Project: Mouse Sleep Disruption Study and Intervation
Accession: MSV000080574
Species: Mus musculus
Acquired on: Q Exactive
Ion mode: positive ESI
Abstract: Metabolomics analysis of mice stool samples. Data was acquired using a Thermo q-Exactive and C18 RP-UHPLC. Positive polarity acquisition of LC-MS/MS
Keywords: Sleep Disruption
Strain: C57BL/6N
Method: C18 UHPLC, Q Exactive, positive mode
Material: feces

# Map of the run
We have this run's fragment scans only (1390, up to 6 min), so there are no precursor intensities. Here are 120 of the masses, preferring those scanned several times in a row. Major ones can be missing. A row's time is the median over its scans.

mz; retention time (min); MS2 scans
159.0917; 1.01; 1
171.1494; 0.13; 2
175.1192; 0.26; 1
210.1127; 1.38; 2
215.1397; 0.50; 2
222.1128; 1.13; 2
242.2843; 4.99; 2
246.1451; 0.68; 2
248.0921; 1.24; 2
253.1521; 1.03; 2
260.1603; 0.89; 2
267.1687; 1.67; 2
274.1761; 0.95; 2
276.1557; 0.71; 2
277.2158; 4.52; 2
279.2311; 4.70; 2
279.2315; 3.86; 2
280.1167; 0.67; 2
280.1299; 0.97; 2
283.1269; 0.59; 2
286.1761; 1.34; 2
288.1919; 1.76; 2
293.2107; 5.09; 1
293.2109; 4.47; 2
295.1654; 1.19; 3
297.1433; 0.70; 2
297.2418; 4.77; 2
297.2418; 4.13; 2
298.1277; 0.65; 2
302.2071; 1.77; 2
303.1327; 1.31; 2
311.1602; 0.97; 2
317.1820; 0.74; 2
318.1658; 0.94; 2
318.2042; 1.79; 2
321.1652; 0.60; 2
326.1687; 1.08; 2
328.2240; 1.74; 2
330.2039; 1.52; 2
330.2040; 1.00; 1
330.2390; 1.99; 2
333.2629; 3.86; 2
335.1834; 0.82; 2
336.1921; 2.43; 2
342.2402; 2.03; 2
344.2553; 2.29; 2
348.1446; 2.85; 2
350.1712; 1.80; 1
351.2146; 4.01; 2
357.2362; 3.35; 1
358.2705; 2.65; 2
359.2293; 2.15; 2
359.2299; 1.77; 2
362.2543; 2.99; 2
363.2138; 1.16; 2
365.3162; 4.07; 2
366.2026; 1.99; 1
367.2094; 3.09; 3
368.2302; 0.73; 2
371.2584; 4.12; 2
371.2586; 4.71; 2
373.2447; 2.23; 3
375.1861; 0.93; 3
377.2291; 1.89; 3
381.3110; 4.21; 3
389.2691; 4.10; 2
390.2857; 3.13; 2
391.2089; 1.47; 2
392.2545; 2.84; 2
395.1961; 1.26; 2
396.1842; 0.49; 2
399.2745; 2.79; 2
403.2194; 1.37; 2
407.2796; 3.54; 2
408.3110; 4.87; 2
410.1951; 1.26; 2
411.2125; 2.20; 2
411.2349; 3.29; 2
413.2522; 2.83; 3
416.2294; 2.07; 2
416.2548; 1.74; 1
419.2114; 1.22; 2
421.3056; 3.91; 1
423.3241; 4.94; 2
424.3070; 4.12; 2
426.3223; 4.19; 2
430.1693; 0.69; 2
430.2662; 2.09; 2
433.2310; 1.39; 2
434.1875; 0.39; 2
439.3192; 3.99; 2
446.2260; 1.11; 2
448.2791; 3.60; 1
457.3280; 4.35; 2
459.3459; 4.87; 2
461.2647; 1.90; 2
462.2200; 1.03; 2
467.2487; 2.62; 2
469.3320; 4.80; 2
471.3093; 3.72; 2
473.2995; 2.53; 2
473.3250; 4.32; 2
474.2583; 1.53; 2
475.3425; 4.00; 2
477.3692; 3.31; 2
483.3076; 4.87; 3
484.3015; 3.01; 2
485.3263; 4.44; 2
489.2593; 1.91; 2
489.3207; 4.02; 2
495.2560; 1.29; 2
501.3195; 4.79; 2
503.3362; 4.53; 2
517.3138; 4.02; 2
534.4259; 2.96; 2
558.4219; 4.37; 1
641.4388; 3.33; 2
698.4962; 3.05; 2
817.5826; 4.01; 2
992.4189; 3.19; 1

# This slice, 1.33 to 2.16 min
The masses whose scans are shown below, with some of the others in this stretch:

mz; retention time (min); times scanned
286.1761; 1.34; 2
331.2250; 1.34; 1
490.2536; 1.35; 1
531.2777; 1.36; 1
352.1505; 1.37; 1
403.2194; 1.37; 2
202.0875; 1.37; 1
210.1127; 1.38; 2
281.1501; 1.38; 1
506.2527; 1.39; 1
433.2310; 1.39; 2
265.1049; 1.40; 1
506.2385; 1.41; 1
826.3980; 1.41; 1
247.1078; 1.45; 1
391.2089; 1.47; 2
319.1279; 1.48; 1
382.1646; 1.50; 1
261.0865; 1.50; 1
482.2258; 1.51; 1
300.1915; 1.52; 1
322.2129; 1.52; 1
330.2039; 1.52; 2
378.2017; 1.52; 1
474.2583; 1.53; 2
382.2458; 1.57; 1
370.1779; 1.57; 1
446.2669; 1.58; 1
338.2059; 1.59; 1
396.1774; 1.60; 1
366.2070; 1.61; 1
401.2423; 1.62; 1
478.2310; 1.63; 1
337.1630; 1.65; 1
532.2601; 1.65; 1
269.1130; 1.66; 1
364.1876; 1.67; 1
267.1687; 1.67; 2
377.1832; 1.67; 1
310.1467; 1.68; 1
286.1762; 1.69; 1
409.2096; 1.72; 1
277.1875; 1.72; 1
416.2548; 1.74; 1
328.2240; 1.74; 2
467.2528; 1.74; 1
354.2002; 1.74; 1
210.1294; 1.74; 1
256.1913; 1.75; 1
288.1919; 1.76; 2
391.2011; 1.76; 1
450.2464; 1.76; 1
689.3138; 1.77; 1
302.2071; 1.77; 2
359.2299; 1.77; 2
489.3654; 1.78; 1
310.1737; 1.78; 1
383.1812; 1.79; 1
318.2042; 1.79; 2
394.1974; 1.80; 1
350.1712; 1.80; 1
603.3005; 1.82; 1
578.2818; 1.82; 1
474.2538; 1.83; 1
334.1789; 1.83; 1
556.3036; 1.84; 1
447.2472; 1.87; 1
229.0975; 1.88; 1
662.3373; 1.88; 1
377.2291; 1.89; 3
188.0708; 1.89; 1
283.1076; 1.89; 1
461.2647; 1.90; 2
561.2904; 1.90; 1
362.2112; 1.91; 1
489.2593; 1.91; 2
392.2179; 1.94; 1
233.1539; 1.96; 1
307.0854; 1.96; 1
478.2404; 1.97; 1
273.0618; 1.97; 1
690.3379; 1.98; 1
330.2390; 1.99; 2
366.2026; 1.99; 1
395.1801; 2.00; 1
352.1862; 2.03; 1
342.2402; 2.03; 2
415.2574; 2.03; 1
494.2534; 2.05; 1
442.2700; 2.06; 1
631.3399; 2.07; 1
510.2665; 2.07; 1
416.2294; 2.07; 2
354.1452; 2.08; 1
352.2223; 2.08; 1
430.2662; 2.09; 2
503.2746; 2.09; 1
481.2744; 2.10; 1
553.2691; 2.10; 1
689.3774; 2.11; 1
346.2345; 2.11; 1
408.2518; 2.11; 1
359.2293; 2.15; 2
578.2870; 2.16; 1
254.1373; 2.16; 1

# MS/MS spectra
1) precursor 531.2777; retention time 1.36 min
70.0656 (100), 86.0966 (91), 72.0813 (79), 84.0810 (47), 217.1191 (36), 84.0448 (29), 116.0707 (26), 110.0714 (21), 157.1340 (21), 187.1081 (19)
Ion C22H39N6O9+, likely [M+H]+ of C22H38N6O9; structure open. Class: Polypeptides. This scan alone may not settle the call.
Assigned peaks: m/z 70.0656 C4H8N+; m/z 72.0813 C4H10N+; m/z 84.0448 C4H6NO+; m/z 84.0810 C5H10N+; m/z 86.0966 C5H12N+; m/z 110.0714 C5H8N3+; m/z 116.0707 C5H10NO2+; m/z 157.1340 C8H17N2O+; m/z 187.1081 C8H15N2O3+

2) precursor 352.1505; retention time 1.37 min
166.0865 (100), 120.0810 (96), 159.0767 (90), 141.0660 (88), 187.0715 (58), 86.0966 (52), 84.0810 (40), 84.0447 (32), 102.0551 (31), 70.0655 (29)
Tentatively Gly-Glu-Phe, NCC(=O)NC(CCC(=O)O)C(=O)NC(Cc1ccccc1)C(=O)O or a related isomer (C16H21N3O6, [M+H]+). Class: Carboxylic acids and derivatives.
Assigned peaks: m/z 70.0655 C4H8N+; m/z 84.0447 C4H6NO+; m/z 84.0810 C5H10N+; m/z 86.0966 C5H12N+; m/z 102.0551 C4H8NO2+; m/z 141.0660 C6H9N2O2+; m/z 159.0767 C6H11N2O3+; m/z 166.0865 C9H12NO2+; m/z 187.0715 C7H11N2O4+

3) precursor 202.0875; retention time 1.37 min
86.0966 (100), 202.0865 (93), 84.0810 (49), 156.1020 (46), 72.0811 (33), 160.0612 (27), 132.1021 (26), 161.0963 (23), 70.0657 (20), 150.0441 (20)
By mass alone: 70.0657 C4H8N+. Possible markers: 70.0657 (proline immonium). No formula scored well. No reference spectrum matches.

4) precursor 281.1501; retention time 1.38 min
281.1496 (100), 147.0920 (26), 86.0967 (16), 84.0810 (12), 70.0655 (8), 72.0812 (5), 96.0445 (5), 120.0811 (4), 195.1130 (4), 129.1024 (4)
Best ion formula, uncertain: C14H21N2O4+.
Assigned peaks: m/z 70.0655 C4H8N+; m/z 72.0812 C4H10N+; m/z 84.0810 C5H10N+; m/z 86.0967 C5H12N+; m/z 96.0445 C5H6NO+; m/z 147.0920 C9H11N2+; m/z 195.1130 C10H15N2O2+; m/z 281.1496 precursor

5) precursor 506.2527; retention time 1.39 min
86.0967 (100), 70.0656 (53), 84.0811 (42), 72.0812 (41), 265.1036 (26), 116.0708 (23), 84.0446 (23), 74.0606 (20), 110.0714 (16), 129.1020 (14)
By mass alone: 116.0708 C5H10NO2+, 86.0967 C5H12N+, 84.0811 C5H10N+, 84.0446 C4H6NO+, 74.0606 C3H8NO+, 72.0812 C4H10N+, 70.0656 C4H8N+. Possible markers: 86.0967 (leucine or isoleucine immonium), 84.0811 (lysine or pipecolate immonium), 84.0446 (glutamate or glutamine fragment). No formula scored well. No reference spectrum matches.

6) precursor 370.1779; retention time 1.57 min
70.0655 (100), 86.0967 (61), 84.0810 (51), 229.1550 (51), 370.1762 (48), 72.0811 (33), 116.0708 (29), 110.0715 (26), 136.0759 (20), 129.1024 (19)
By mass alone: 116.0708 C5H10NO2+, 86.0967 C5H12N+, 84.0810 C5H10N+, 72.0811 C4H10N+, 70.0655 C4H8N+. Possible markers: 86.0967 (leucine or isoleucine immonium), 84.0810 (lysine or pipecolate immonium), 70.0655 (proline immonium). No formula scored well. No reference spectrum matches.

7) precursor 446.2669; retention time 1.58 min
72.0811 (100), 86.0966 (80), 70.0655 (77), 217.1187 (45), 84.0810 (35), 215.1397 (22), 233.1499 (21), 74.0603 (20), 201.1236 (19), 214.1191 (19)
By mass alone: 86.0966 C5H12N+, 84.0810 C5H10N+, 74.0603 C3H8NO+, 72.0811 C4H10N+, 70.0655 C4H8N+. Possible markers: 86.0966 (leucine or isoleucine immonium), 84.0810 (lysine or pipecolate immonium), 70.0655 (proline immonium). No formula scored well. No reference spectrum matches.

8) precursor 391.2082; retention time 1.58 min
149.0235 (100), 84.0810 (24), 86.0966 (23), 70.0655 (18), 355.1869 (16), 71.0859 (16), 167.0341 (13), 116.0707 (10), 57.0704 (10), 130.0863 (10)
Ion C17H31N2O8+, likely [M+H]+ of C17H30N2O8; structure open. Class: Carboxylic acids and derivatives. This scan alone may not settle the call.
Assigned peaks: m/z 57.0704 C4H9+; m/z 70.0655 C4H8N+; m/z 71.0859 C5H11+; m/z 84.0810 C5H10N+; m/z 86.0966 C5H12N+; m/z 116.0707 C5H10NO2+; m/z 149.0235 C8H5O3+; m/z 167.0341 C8H7O4+; m/z 355.1869 C17H27N2O6+
Possible structures for C17H30N2O8 [M+H]+ (probability): CC(C)CC(NCC(=O)C(O)C(O)C(O)CO)C(=O)N1CCCC1C(=O)O (in silico): 0.13; not listed: 0.87

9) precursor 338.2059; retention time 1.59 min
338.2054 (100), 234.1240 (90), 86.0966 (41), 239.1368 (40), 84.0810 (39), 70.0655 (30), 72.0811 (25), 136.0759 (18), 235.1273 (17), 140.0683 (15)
Ion C15H29N3NaO4+, likely [M+Na]+ of C15H29N3O4; structure open. This scan alone may not settle the call.
Assigned peaks: m/z 70.0655 C4H8N+; m/z 72.0811 C4H10N+; m/z 84.0810 C5H10N+; m/z 86.0966 C5H12N+; m/z 136.0759 C8H10NO+; m/z 140.0683 C5H11NNaO2+; m/z 239.1368 C10H20N2NaO3+; m/z 338.2054 precursor

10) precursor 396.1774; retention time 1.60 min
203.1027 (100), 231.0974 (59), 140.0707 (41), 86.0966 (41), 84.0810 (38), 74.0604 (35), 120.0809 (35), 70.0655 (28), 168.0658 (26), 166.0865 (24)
Tentatively Thr-Glu-Phe, CC(O)C(N)C(=O)NC(CCC(=O)O)C(=O)NC(Cc1ccccc1)C(=O)O or a related isomer (C18H25N3O7, [M+H]+). Class: Carboxylic acids and derivatives.
Assigned peaks: m/z 70.0655 C4H8N+; m/z 74.0604 C3H8NO+; m/z 84.0810 C5H10N+; m/z 86.0966 C5H12N+; m/z 140.0707 C7H10NO2+; m/z 166.0865 C9H12NO2+; m/z 168.0658 C8H10NO3+; m/z 203.1027 C8H15N2O4+; m/z 231.0974 C9H15N2O5+

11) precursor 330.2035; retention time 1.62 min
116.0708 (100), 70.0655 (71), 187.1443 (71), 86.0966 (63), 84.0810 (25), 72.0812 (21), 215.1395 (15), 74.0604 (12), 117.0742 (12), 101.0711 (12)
Ion C15H28N3O5+, likely [M+H]+ of C15H27N3O5; structure open. Class: Carboxylic acids and derivatives.
Assigned peaks: m/z 70.0655 C4H8N+; m/z 72.0812 C4H10N+; m/z 74.0604 C3H8NO+; m/z 84.0810 C5H10N+; m/z 86.0966 C5H12N+; m/z 101.0711 C4H9N2O+; m/z 116.0708 C5H10NO2+; m/z 187.1443 C9H19N2O2+; m/z 215.1395 C10H19N2O3+
Possible structures for C15H27N3O5 [M+H]+ (probability): Thr-Ile-Pro, CCC(C)C(NC(=O)C(N)C(C)O)C(=O)N1CCCC1C(=O)O: 0.10; Thr-Leu-Pro, CC(C)CC(NC(=O)C(N)C(C)O)C(=O)N1CCCC1C(=O)O: 0.07; not listed: 0.83

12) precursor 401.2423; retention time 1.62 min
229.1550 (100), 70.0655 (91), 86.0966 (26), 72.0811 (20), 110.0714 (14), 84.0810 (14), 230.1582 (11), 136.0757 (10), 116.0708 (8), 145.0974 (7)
Best ion formula, uncertain: C18H33N4O6+. This scan alone may not settle the call.
Assigned peaks: m/z 70.0655 C4H8N+; m/z 72.0811 C4H10N+; m/z 84.0810 C5H10N+; m/z 86.0966 C5H12N+; m/z 110.0714 C5H8N3+; m/z 116.0708 C5H10NO2+; m/z 136.0757 C8H10NO+; m/z 145.0974 C6H13N2O2+; m/z 229.1550 C11H21N2O3+

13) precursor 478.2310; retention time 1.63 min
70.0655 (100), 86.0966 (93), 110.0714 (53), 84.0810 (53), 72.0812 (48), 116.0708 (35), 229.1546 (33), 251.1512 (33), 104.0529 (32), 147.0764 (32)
Ion C19H36N5O7S+, likely [M+H]+ of C19H35N5O7S; structure open. This scan alone may not settle the call.
Assigned peaks: m/z 70.0655 C4H8N+; m/z 72.0812 C4H10N+; m/z 84.0810 C5H10N+; m/z 86.0966 C5H12N+; m/z 104.0529 C4H10NS+; m/z 110.0714 C5H8N3+; m/z 116.0708 C5H10NO2+; m/z 147.0764 C5H11N2O3+; m/z 229.1546 C11H21N2O3+; m/z 251.1512 C12H19N4O2+

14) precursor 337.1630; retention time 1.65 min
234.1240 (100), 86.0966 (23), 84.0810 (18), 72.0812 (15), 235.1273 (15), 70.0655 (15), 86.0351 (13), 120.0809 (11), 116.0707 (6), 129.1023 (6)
Likely metal adduct ion.

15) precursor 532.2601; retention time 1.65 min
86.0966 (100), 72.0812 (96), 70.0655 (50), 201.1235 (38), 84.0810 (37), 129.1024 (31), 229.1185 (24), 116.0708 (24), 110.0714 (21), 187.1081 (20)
Composition C22H38N5O10+; not identified further. This scan alone may not settle the call.
Assigned peaks: m/z 70.0655 C4H8N+; m/z 72.0812 C4H10N+; m/z 84.0810 C5H10N+; m/z 86.0966 C5H12N+; m/z 110.0714 C5H8N3+; m/z 116.0708 C5H10NO2+; m/z 187.1081 C8H15N2O3+; m/z 201.1235 C9H17N2O3+; m/z 229.1185 C10H17N2O4+

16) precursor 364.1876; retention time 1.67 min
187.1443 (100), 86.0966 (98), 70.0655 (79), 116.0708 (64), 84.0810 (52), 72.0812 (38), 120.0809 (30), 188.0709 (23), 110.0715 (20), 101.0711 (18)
Best ion formula, uncertain: C15H30N3O5S+.
Assigned peaks: m/z 70.0655 C4H8N+; m/z 72.0812 C4H10N+; m/z 84.0810 C5H10N+; m/z 86.0966 C5H12N+; m/z 101.0711 C4H9N2O+; m/z 110.0715 C5H8N3+; m/z 116.0708 C5H10NO2+; m/z 187.1443 C9H19N2O2+; m/z 188.0709 C11H10NO2+

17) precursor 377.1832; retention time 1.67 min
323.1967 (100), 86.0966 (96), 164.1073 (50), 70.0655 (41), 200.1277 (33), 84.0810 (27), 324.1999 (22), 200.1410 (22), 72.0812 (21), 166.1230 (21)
Ion C15H29N4O5S+, likely [M+H]+ of C15H28N4O5S; structure open. This scan alone may not settle the call.
Assigned peaks: m/z 70.0655 C4H8N+; m/z 72.0812 C4H10N+; m/z 84.0810 C5H10N+; m/z 86.0966 C5H12N+; m/z 164.1073 C10H14NO+; m/z 166.1230 C10H16NO+; m/z 200.1277 C10H18NO3+

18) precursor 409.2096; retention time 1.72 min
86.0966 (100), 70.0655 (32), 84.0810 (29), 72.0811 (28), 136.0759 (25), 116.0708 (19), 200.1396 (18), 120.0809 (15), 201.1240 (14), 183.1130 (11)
Ion C19H29N4O6+, likely [M+H]+ of C19H28N4O6; structure open. Class: Polypeptides. This scan alone may not settle the call.
Assigned peaks: m/z 70.0655 C4H8N+; m/z 72.0811 C4H10N+; m/z 84.0810 C5H10N+; m/z 86.0966 C5H12N+; m/z 116.0708 C5H10NO2+; m/z 136.0759 C8H10NO+; m/z 183.1130 C9H15N2O2+; m/z 200.1396 C9H18N3O2+; m/z 201.1240 C9H17N2O3+

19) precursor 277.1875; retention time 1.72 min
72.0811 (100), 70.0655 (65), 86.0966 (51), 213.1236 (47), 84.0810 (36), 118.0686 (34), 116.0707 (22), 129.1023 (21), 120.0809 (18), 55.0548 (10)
By mass alone: 116.0707 C5H10NO2+, 86.0966 C5H12N+, 84.0810 C5H10N+, 72.0811 C4H10N+, 70.0655 C4H8N+, 55.0548 C4H7+. Possible markers: 86.0966 (leucine or isoleucine immonium), 84.0810 (lysine or pipecolate immonium), 70.0655 (proline immonium). No formula scored well. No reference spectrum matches.

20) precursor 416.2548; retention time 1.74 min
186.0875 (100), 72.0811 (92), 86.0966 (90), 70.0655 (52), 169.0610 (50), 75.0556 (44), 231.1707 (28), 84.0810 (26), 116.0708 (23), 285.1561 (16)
By mass alone: 116.0708 C5H10NO2+, 86.0966 C5H12N+, 84.0810 C5H10N+, 75.0556 C2H7N2O+, 72.0811 C4H10N+, 70.0655 C4H8N+. Possible markers: 86.0966 (leucine or isoleucine immonium), 84.0810 (lysine or pipecolate immonium), 70.0655 (proline immonium). Candidate ion formulas, none certain: C23H34N3O4+ 0.21. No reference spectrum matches.

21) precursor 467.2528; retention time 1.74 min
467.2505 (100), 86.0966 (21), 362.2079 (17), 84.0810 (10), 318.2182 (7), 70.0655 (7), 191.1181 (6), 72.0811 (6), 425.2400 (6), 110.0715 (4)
Best ion formula, uncertain: C22H35N4O7+.
Assigned peaks: m/z 70.0655 C4H8N+; m/z 72.0811 C4H10N+; m/z 84.0810 C5H10N+; m/z 86.0966 C5H12N+; m/z 110.0715 C5H8N3+; m/z 191.1181 C11H15N2O+; m/z 318.2182 C18H28N3O2+; m/z 362.2079 C19H28N3O4+; m/z 425.2400 C20H33N4O6+; m/z 467.2505 precursor

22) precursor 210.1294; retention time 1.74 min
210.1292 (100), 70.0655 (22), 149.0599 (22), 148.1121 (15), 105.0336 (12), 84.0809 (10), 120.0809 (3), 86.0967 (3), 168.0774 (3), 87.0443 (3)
Ion C12H17FNO+, likely [M+H]+ of C12H16FNO; structure open. This scan alone may not settle the call.
Assigned peaks: m/z 70.0655 C4H8N+; m/z 84.0809 C5H10N+; m/z 86.0967 C5H12N+; m/z 105.0336 C7H5O+; m/z 148.1121 C10H14N+; m/z 210.1292 precursor
Possible structures for C12H16FNO [M+H]+ (probability): [(3S,4R)-4-(4-fluorophenyl)piperidin-3-yl]methanol, OCC1CNCCC1c1ccc(F)cc1: 0.15; not listed: 0.85

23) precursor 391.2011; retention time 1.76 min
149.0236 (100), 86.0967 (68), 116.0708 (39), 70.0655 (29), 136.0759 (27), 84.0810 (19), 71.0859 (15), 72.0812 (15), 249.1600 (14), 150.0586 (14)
Ion C16H31N4O5S+, likely [M+H]+ of C16H30N4O5S; structure open. This scan alone may not settle the call.
Assigned peaks: m/z 70.0655 C4H8N+; m/z 71.0859 C5H11+; m/z 72.0812 C4H10N+; m/z 84.0810 C5H10N+; m/z 86.0967 C5H12N+; m/z 116.0708 C5H10NO2+; m/z 136.0759 C8H10NO+; m/z 149.0236 C8H5O3+; m/z 150.0586 C5H12NO2S+; m/z 249.1600 C14H21N2O2+
Possible structures for C16H30N4O5S [M+H]+ (probability): Gln-Leu-Met, CSCCC(NC(=O)C(CC(C)C)NC(=O)C(N)CCC(N)=O)C(=O)O: 0.13; Gln-Ile-Met, CCC(C)C(NC(=O)C(N)CCC(N)=O)C(=O)NC(CCSC)C(=O)O: 0.10; not listed: 0.77

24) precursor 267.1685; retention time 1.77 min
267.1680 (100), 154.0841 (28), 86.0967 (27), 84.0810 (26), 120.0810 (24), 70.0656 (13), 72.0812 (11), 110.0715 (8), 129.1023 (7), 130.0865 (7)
Ion C12H24N2NaO3+, likely [M+Na]+ of C12H24N2O3; structure open. Class: Carboxylic acids and derivatives.
Assigned peaks: m/z 70.0656 C4H8N+; m/z 72.0812 C4H10N+; m/z 84.0810 C5H10N+; m/z 86.0967 C5H12N+; m/z 154.0841 C6H13NNaO2+; m/z 267.1680 precursor
Possible structures for C12H24N2O3 [M+Na]+ (probability): Isoleucylisoleucine, CCC(C)C(N)C(=O)NC(C(=O)O)C(C)CC: 0.06; H-Ile-Leu-OH, CCC(C)C(N)C(=O)NC(CC(C)C)C(=O)O: 0.04; Leucylleucine, CC(C)CC(N)C(=O)NC(CC(C)C)C(=O)O: 0.04; not listed: 0.86

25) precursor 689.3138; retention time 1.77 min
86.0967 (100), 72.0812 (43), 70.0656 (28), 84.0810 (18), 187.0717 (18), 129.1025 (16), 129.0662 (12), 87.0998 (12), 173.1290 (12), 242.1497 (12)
Ion C27H45N8O13+, likely [M+H]+ of C27H44N8O13; structure open.
Assigned peaks: m/z 70.0656 C4H8N+; m/z 72.0812 C4H10N+; m/z 84.0810 C5H10N+; m/z 86.0967 C5H12N+; m/z 129.0662 C5H9N2O2+; m/z 173.1290 C8H17N2O2+; m/z 242.1497 C11H20N3O3+

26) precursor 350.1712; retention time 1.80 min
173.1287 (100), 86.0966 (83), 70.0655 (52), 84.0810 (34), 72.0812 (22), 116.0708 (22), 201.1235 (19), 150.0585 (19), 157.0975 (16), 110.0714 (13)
Ion C14H28N3O5S+, likely [M+H]+ of C14H27N3O5S; structure open. Class: Carboxylic acids and derivatives.
Assigned peaks: m/z 70.0655 C4H8N+; m/z 72.0812 C4H10N+; m/z 84.0810 C5H10N+; m/z 86.0966 C5H12N+; m/z 110.0714 C5H8N3+; m/z 116.0708 C5H10NO2+; m/z 150.0585 C5H12NO2S+; m/z 157.0975 C7H13N2O2+; m/z 173.1287 C8H17N2O2+; m/z 201.1235 C9H17N2O3+

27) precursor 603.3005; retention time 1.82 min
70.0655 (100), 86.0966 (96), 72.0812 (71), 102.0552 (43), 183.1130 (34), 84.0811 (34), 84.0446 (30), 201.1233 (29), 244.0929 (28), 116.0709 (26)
Best ion formula, uncertain: C25H43N6O11+. This scan alone may not settle the call.
Assigned peaks: m/z 70.0655 C4H8N+; m/z 72.0812 C4H10N+; m/z 84.0446 C4H6NO+; m/z 84.0811 C5H10N+; m/z 86.0966 C5H12N+; m/z 102.0552 C4H8NO2+; m/z 116.0709 C5H10NO2+; m/z 183.1130 C9H15N2O2+; m/z 201.1233 C9H17N2O3+; m/z 244.0929 C9H14N3O5+

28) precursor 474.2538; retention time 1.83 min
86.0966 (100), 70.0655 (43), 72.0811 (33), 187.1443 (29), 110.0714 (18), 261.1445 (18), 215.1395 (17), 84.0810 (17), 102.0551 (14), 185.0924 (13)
Best ion formula, uncertain: C20H36N5O8+.
Assigned peaks: m/z 70.0655 C4H8N+; m/z 72.0811 C4H10N+; m/z 84.0810 C5H10N+; m/z 86.0966 C5H12N+; m/z 102.0551 C4H8NO2+; m/z 110.0714 C5H8N3+; m/z 185.0924 C8H13N2O3+; m/z 187.1443 C9H19N2O2+; m/z 215.1395 C10H19N2O3+; m/z 261.1445 C11H21N2O5+

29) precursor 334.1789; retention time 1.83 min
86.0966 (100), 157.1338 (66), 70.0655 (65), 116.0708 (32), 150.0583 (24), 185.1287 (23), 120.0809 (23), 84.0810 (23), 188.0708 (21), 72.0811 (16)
Best ion formula, uncertain: C17H24N3O4+.
Assigned peaks: m/z 70.0655 C4H8N+; m/z 72.0811 C4H10N+; m/z 84.0810 C5H10N+; m/z 86.0966 C5H12N+; m/z 116.0708 C5H10NO2+; m/z 157.1338 C8H17N2O+; m/z 185.1287 C9H17N2O2+; m/z 188.0708 C11H10NO2+

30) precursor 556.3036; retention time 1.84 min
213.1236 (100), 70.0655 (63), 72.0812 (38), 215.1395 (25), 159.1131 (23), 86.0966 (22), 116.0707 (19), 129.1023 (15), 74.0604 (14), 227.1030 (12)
By mass alone: 116.0707 C5H10NO2+, 86.0966 C5H12N+, 74.0604 C3H8NO+, 72.0812 C4H10N+, 70.0655 C4H8N+. Possible markers: 86.0966 (leucine or isoleucine immonium), 70.0655 (proline immonium). No formula scored well. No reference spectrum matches.

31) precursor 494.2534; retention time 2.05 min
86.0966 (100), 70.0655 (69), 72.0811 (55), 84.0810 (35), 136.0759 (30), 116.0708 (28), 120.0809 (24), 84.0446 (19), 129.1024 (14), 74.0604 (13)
By mass alone: 116.0708 C5H10NO2+, 86.0966 C5H12N+, 84.0810 C5H10N+, 84.0446 C4H6NO+, 74.0604 C3H8NO+, 72.0811 C4H10N+, 70.0655 C4H8N+. Possible markers: 86.0966 (leucine or isoleucine immonium), 84.0810 (lysine or pipecolate immonium), 84.0446 (glutamate or glutamine fragment). No formula scored well. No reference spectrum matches.

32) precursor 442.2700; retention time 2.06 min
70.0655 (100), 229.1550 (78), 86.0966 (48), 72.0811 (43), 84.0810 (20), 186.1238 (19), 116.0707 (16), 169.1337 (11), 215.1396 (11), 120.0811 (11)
By mass alone: 116.0707 C5H10NO2+, 86.0966 C5H12N+, 84.0810 C5H10N+, 72.0811 C4H10N+, 70.0655 C4H8N+. Possible markers: 86.0966 (leucine or isoleucine immonium), 84.0810 (lysine or pipecolate immonium), 70.0655 (proline immonium). Candidate ion formulas, none certain: C25H36N3O4+ 0.24. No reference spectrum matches.

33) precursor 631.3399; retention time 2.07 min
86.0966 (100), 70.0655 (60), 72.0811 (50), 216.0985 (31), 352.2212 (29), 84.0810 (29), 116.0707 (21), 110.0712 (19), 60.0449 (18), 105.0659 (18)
Best ion formula, uncertain: C26H47N8O10+.
Assigned peaks: m/z 60.0449 C2H6NO+; m/z 70.0655 C4H8N+; m/z 72.0811 C4H10N+; m/z 84.0810 C5H10N+; m/z 86.0966 C5H12N+; m/z 105.0659 C3H9N2O2+; m/z 110.0712 C5H8N3+; m/z 116.0707 C5H10NO2+

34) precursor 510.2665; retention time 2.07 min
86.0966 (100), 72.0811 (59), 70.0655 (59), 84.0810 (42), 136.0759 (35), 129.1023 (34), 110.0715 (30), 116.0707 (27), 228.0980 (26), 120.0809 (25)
By mass alone: 116.0707 C5H10NO2+, 86.0966 C5H12N+, 84.0810 C5H10N+, 72.0811 C4H10N+, 70.0655 C4H8N+. Possible markers: 86.0966 (leucine or isoleucine immonium), 84.0810 (lysine or pipecolate immonium), 70.0655 (proline immonium). No formula scored well. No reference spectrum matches.

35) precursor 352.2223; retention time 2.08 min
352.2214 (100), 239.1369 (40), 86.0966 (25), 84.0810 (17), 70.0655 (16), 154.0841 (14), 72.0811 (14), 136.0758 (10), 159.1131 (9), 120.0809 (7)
Ion C16H31N3NaO4+, likely [M+Na]+ of C16H31N3O4; structure open.
Assigned peaks: m/z 70.0655 C4H8N+; m/z 72.0811 C4H10N+; m/z 84.0810 C5H10N+; m/z 86.0966 C5H12N+; m/z 136.0758 C8H10NO+; m/z 154.0841 C6H13NNaO2+; m/z 159.1131 C7H15N2O2+; m/z 239.1369 C10H20N2NaO3+; m/z 352.2214 precursor
Possible structures for C16H31N3O4 [M+Na]+ (probability): Val-Val-Ile, CCC(C)C(NC(=O)C(NC(=O)C(N)C(C)C)C(C)C)C(=O)O: 0.10; Val-Val-Leu, CC(C)CC(NC(=O)C(NC(=O)C(N)C(C)C)C(C)C)C(=O)O: 0.03; not listed: 0.87

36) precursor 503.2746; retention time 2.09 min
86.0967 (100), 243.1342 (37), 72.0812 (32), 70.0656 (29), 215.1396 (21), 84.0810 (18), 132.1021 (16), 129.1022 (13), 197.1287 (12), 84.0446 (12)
Ion C22H39N4O9+, likely [M+H]+ of C22H38N4O9; structure open.
Assigned peaks: m/z 70.0656 C4H8N+; m/z 72.0812 C4H10N+; m/z 84.0446 C4H6NO+; m/z 84.0810 C5H10N+; m/z 86.0967 C5H12N+; m/z 132.1021 C6H14NO2+; m/z 197.1287 C10H17N2O2+; m/z 215.1396 C10H19N2O3+; m/z 243.1342 C11H19N2O4+
Possible structures for C22H38N4O9 [M+H]+ (probability): CC(C)CC(N)C(=O)NC(CCC(=O)O)C(=O)NC(CCC(=O)O)C(=O)NC(CC(C)C)C(=O)O: 0.13; not listed: 0.87

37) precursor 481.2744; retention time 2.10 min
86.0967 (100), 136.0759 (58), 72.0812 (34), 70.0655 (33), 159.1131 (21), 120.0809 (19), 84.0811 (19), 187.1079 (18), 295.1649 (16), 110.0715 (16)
By mass alone: 86.0967 C5H12N+, 84.0811 C5H10N+, 72.0812 C4H10N+, 70.0655 C4H8N+. Possible markers: 86.0967 (leucine or isoleucine immonium), 84.0811 (lysine or pipecolate immonium), 70.0655 (proline immonium). Candidate ion formulas, none certain: C21H41N2O10+ 0.15. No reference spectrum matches.

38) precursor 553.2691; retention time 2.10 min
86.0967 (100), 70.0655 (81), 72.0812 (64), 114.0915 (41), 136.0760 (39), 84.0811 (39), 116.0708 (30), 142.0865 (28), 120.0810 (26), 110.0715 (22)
By mass alone: 116.0708 C5H10NO2+, 86.0967 C5H12N+, 84.0811 C5H10N+, 72.0812 C4H10N+, 70.0655 C4H8N+. Possible markers: 86.0967 (leucine or isoleucine immonium), 84.0811 (lysine or pipecolate immonium), 70.0655 (proline immonium). No formula scored well. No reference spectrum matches.

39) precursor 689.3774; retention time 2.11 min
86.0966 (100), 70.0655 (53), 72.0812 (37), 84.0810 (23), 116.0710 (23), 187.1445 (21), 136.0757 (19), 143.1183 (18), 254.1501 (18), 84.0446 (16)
Best ion formula, uncertain: C29H53N8O11+. This scan alone may not settle the call.
Assigned peaks: m/z 70.0655 C4H8N+; m/z 72.0812 C4H10N+; m/z 84.0446 C4H6NO+; m/z 84.0810 C5H10N+; m/z 86.0966 C5H12N+; m/z 116.0710 C5H10NO2+; m/z 136.0757 C8H10NO+; m/z 143.1183 C7H15N2O+; m/z 187.1445 C9H19N2O2+; m/z 254.1501 C12H20N3O3+

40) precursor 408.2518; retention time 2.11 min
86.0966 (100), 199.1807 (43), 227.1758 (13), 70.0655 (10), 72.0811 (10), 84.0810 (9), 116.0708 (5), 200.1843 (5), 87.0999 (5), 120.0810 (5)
Tentatively Leu-Ile-Tyr, CCC(C)C(NC(=O)C(N)CC(C)C)C(=O)NC(Cc1ccc(O)cc1)C(=O)O or a related isomer (C21H33N3O5, [M+H]+). Class: Polypeptides.
Assigned peaks: m/z 70.0655 C4H8N+; m/z 72.0811 C4H10N+; m/z 84.0810 C5H10N+; m/z 86.0966 C5H12N+; m/z 116.0708 C5H10NO2+; m/z 199.1807 C11H23N2O+; m/z 227.1758 C12H23N2O2+
Possible structures for C21H33N3O5 [M+H]+ (probability): Leu-Ile-Tyr, CCC(C)C(NC(=O)C(N)CC(C)C)C(=O)NC(Cc1ccc(O)cc1)C(=O)O: 0.05; Leu-Leu-Tyr, CC(C)CC(N)C(=O)NC(CC(C)C)C(=O)NC(Cc1ccc(O)cc1)C(=O)O: 0.05; Ile-Ile-Tyr, CCC(C)C(N)C(=O)NC(C(=O)NC(Cc1ccc(O)cc1)C(=O)O)C(C)CC: 0.03; Ile-Leu-Tyr, CCC(C)C(N)C(=O)NC(CC(C)C)C(=O)NC(Cc1ccc(O)cc1)C(=O)O: 0.03; not listed: 0.84

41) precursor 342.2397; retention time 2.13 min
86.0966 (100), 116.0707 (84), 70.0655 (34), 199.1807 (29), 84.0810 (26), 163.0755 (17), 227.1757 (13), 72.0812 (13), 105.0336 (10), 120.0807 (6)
Tentatively Ile-Ile-Pro, CCC(C)C(N)C(=O)NC(C(=O)N1CCCC1C(=O)O)C(C)CC or a related isomer (C17H31N3O4, [M+H]+). Class: Carboxylic acids and derivatives.
Assigned peaks: m/z 70.0655 C4H8N+; m/z 72.0812 C4H10N+; m/z 84.0810 C5H10N+; m/z 86.0966 C5H12N+; m/z 105.0336 C7H5O+; m/z 116.0707 C5H10NO2+; m/z 163.0755 C10H11O2+; m/z 199.1807 C11H23N2O+; m/z 227.1757 C12H23N2O2+
Possible structures for C17H31N3O4 [M+H]+ (probability): Ile-Ile-Pro, CCC(C)C(N)C(=O)NC(C(=O)N1CCCC1C(=O)O)C(C)CC: 0.25; Ile-Leu-Pro, CCC(C)C(N)C(=O)NC(CC(C)C)C(=O)N1CCCC1C(=O)O: 0.08; Leu-Ile-Pro, CCC(C)C(NC(=O)C(N)CC(C)C)C(=O)N1CCCC1C(=O)O: 0.05; Leu-Leu-Pro, CC(C)CC(N)C(=O)NC(CC(C)C)C(=O)N1CCCC1C(=O)O: 0.05; not listed: 0.57

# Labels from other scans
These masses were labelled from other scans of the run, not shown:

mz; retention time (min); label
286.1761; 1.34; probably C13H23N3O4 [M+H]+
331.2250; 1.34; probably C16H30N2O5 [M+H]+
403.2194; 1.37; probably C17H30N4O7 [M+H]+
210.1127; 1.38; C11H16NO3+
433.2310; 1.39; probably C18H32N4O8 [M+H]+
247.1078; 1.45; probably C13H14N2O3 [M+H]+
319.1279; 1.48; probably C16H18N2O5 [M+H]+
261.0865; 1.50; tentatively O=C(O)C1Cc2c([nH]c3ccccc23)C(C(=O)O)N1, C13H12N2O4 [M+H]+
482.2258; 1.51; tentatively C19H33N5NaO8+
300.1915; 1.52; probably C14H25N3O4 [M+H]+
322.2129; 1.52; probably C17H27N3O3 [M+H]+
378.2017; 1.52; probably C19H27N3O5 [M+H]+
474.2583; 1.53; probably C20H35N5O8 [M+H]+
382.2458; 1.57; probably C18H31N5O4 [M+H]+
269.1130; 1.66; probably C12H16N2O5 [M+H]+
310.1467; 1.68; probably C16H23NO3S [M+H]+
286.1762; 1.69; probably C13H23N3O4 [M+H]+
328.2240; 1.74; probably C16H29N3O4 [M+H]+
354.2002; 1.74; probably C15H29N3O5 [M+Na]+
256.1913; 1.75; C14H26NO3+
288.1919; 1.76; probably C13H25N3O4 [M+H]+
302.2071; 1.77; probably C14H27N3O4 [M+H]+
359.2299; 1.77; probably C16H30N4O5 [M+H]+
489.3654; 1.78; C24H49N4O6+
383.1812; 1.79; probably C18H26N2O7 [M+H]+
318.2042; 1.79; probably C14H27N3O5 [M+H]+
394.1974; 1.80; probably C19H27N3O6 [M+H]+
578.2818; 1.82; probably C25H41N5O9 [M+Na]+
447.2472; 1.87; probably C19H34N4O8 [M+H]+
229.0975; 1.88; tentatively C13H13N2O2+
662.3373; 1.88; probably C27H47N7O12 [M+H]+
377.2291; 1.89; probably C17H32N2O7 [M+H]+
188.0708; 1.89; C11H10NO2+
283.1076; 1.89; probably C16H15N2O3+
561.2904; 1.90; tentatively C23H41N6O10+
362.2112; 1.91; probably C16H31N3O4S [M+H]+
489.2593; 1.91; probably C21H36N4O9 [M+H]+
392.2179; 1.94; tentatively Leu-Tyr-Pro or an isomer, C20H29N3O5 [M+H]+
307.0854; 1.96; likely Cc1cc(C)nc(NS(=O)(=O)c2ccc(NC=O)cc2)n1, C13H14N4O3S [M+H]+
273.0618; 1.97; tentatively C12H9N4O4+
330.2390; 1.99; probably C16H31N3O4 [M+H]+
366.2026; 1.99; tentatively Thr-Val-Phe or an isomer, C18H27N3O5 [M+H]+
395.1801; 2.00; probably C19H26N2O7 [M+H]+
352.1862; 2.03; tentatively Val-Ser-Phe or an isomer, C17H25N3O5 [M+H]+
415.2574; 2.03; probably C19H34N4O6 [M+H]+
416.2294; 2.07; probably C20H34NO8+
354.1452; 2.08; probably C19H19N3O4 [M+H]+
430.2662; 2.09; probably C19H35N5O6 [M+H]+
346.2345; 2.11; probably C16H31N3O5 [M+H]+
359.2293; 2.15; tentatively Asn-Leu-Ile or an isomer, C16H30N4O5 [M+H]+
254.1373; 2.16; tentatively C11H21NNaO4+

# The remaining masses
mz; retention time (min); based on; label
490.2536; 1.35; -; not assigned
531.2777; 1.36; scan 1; probably C22H38N6O9 [M+H]+
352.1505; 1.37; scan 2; tentatively Gly-Glu-Phe or an isomer, C16H21N3O6 [M+H]+
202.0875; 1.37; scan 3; not assigned
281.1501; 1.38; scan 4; tentatively C14H21N2O4+
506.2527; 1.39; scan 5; not assigned
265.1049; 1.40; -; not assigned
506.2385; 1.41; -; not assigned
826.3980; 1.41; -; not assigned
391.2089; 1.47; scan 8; probably C17H30N2O8 [M+H]+
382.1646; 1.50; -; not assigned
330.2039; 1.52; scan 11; probably C15H27N3O5 [M+H]+
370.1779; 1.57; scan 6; not assigned
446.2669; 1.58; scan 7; not assigned
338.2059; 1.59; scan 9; probably C15H29N3O4 [M+Na]+
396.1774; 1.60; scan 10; tentatively Thr-Glu-Phe or an isomer, C18H25N3O7 [M+H]+
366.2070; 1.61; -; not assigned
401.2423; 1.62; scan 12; tentatively C18H33N4O6+
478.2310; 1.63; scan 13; probably C19H35N5O7S [M+H]+
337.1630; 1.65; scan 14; probably a metal adduct ion
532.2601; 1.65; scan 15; probably C22H38N5O10+
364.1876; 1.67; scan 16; tentatively C15H30N3O5S+
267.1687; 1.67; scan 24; probably C12H24N2O3 [M+Na]+
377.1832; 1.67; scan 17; probably C15H28N4O5S [M+H]+
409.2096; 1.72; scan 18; probably C19H28N4O6 [M+H]+
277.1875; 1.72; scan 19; not assigned
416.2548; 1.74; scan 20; not assigned
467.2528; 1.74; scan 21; tentatively C22H35N4O7+
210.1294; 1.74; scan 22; probably C12H16FNO [M+H]+
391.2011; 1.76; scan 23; probably C16H30N4O5S [M+H]+
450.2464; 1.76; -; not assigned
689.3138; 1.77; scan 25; probably C27H44N8O13 [M+H]+
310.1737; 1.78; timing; probably [M+Na]+ of the molecule that gives 288.1919 (C13H25N3O4)
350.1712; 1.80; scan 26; probably C14H27N3O5S [M+H]+
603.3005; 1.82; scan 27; tentatively C25H43N6O11+
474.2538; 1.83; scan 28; tentatively C20H36N5O8+
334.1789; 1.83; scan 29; tentatively C17H24N3O4+
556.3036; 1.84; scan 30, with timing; probably [M+H]+ of the molecule that gives 578.2818 (C25H41N5O9)
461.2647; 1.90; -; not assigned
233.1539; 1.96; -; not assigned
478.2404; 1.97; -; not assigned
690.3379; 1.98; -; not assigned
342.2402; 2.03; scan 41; tentatively Ile-Ile-Pro or an isomer, C17H31N3O4 [M+H]+
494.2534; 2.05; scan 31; not assigned
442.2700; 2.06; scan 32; not assigned
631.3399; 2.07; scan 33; tentatively C26H47N8O10+
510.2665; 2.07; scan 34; not assigned
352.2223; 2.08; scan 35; probably C16H31N3O4 [M+Na]+
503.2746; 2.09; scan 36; probably C22H38N4O9 [M+H]+
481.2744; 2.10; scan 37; not assigned
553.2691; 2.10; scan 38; not assigned
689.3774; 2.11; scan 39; tentatively C29H53N8O11+
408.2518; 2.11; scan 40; tentatively Leu-Ile-Tyr or an isomer, C21H33N3O5 [M+H]+
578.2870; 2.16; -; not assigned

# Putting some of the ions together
- At 1.76 min, 2 masses probably come from one molecule, C13H25N3O4: 288.1919 [M+H]+ and 310.1737 [M+Na]+.
- At 1.82 min, 2 masses probably come from one molecule, C25H41N5O9: 578.2818 [M+Na]+ and 556.3036 [M+H]+.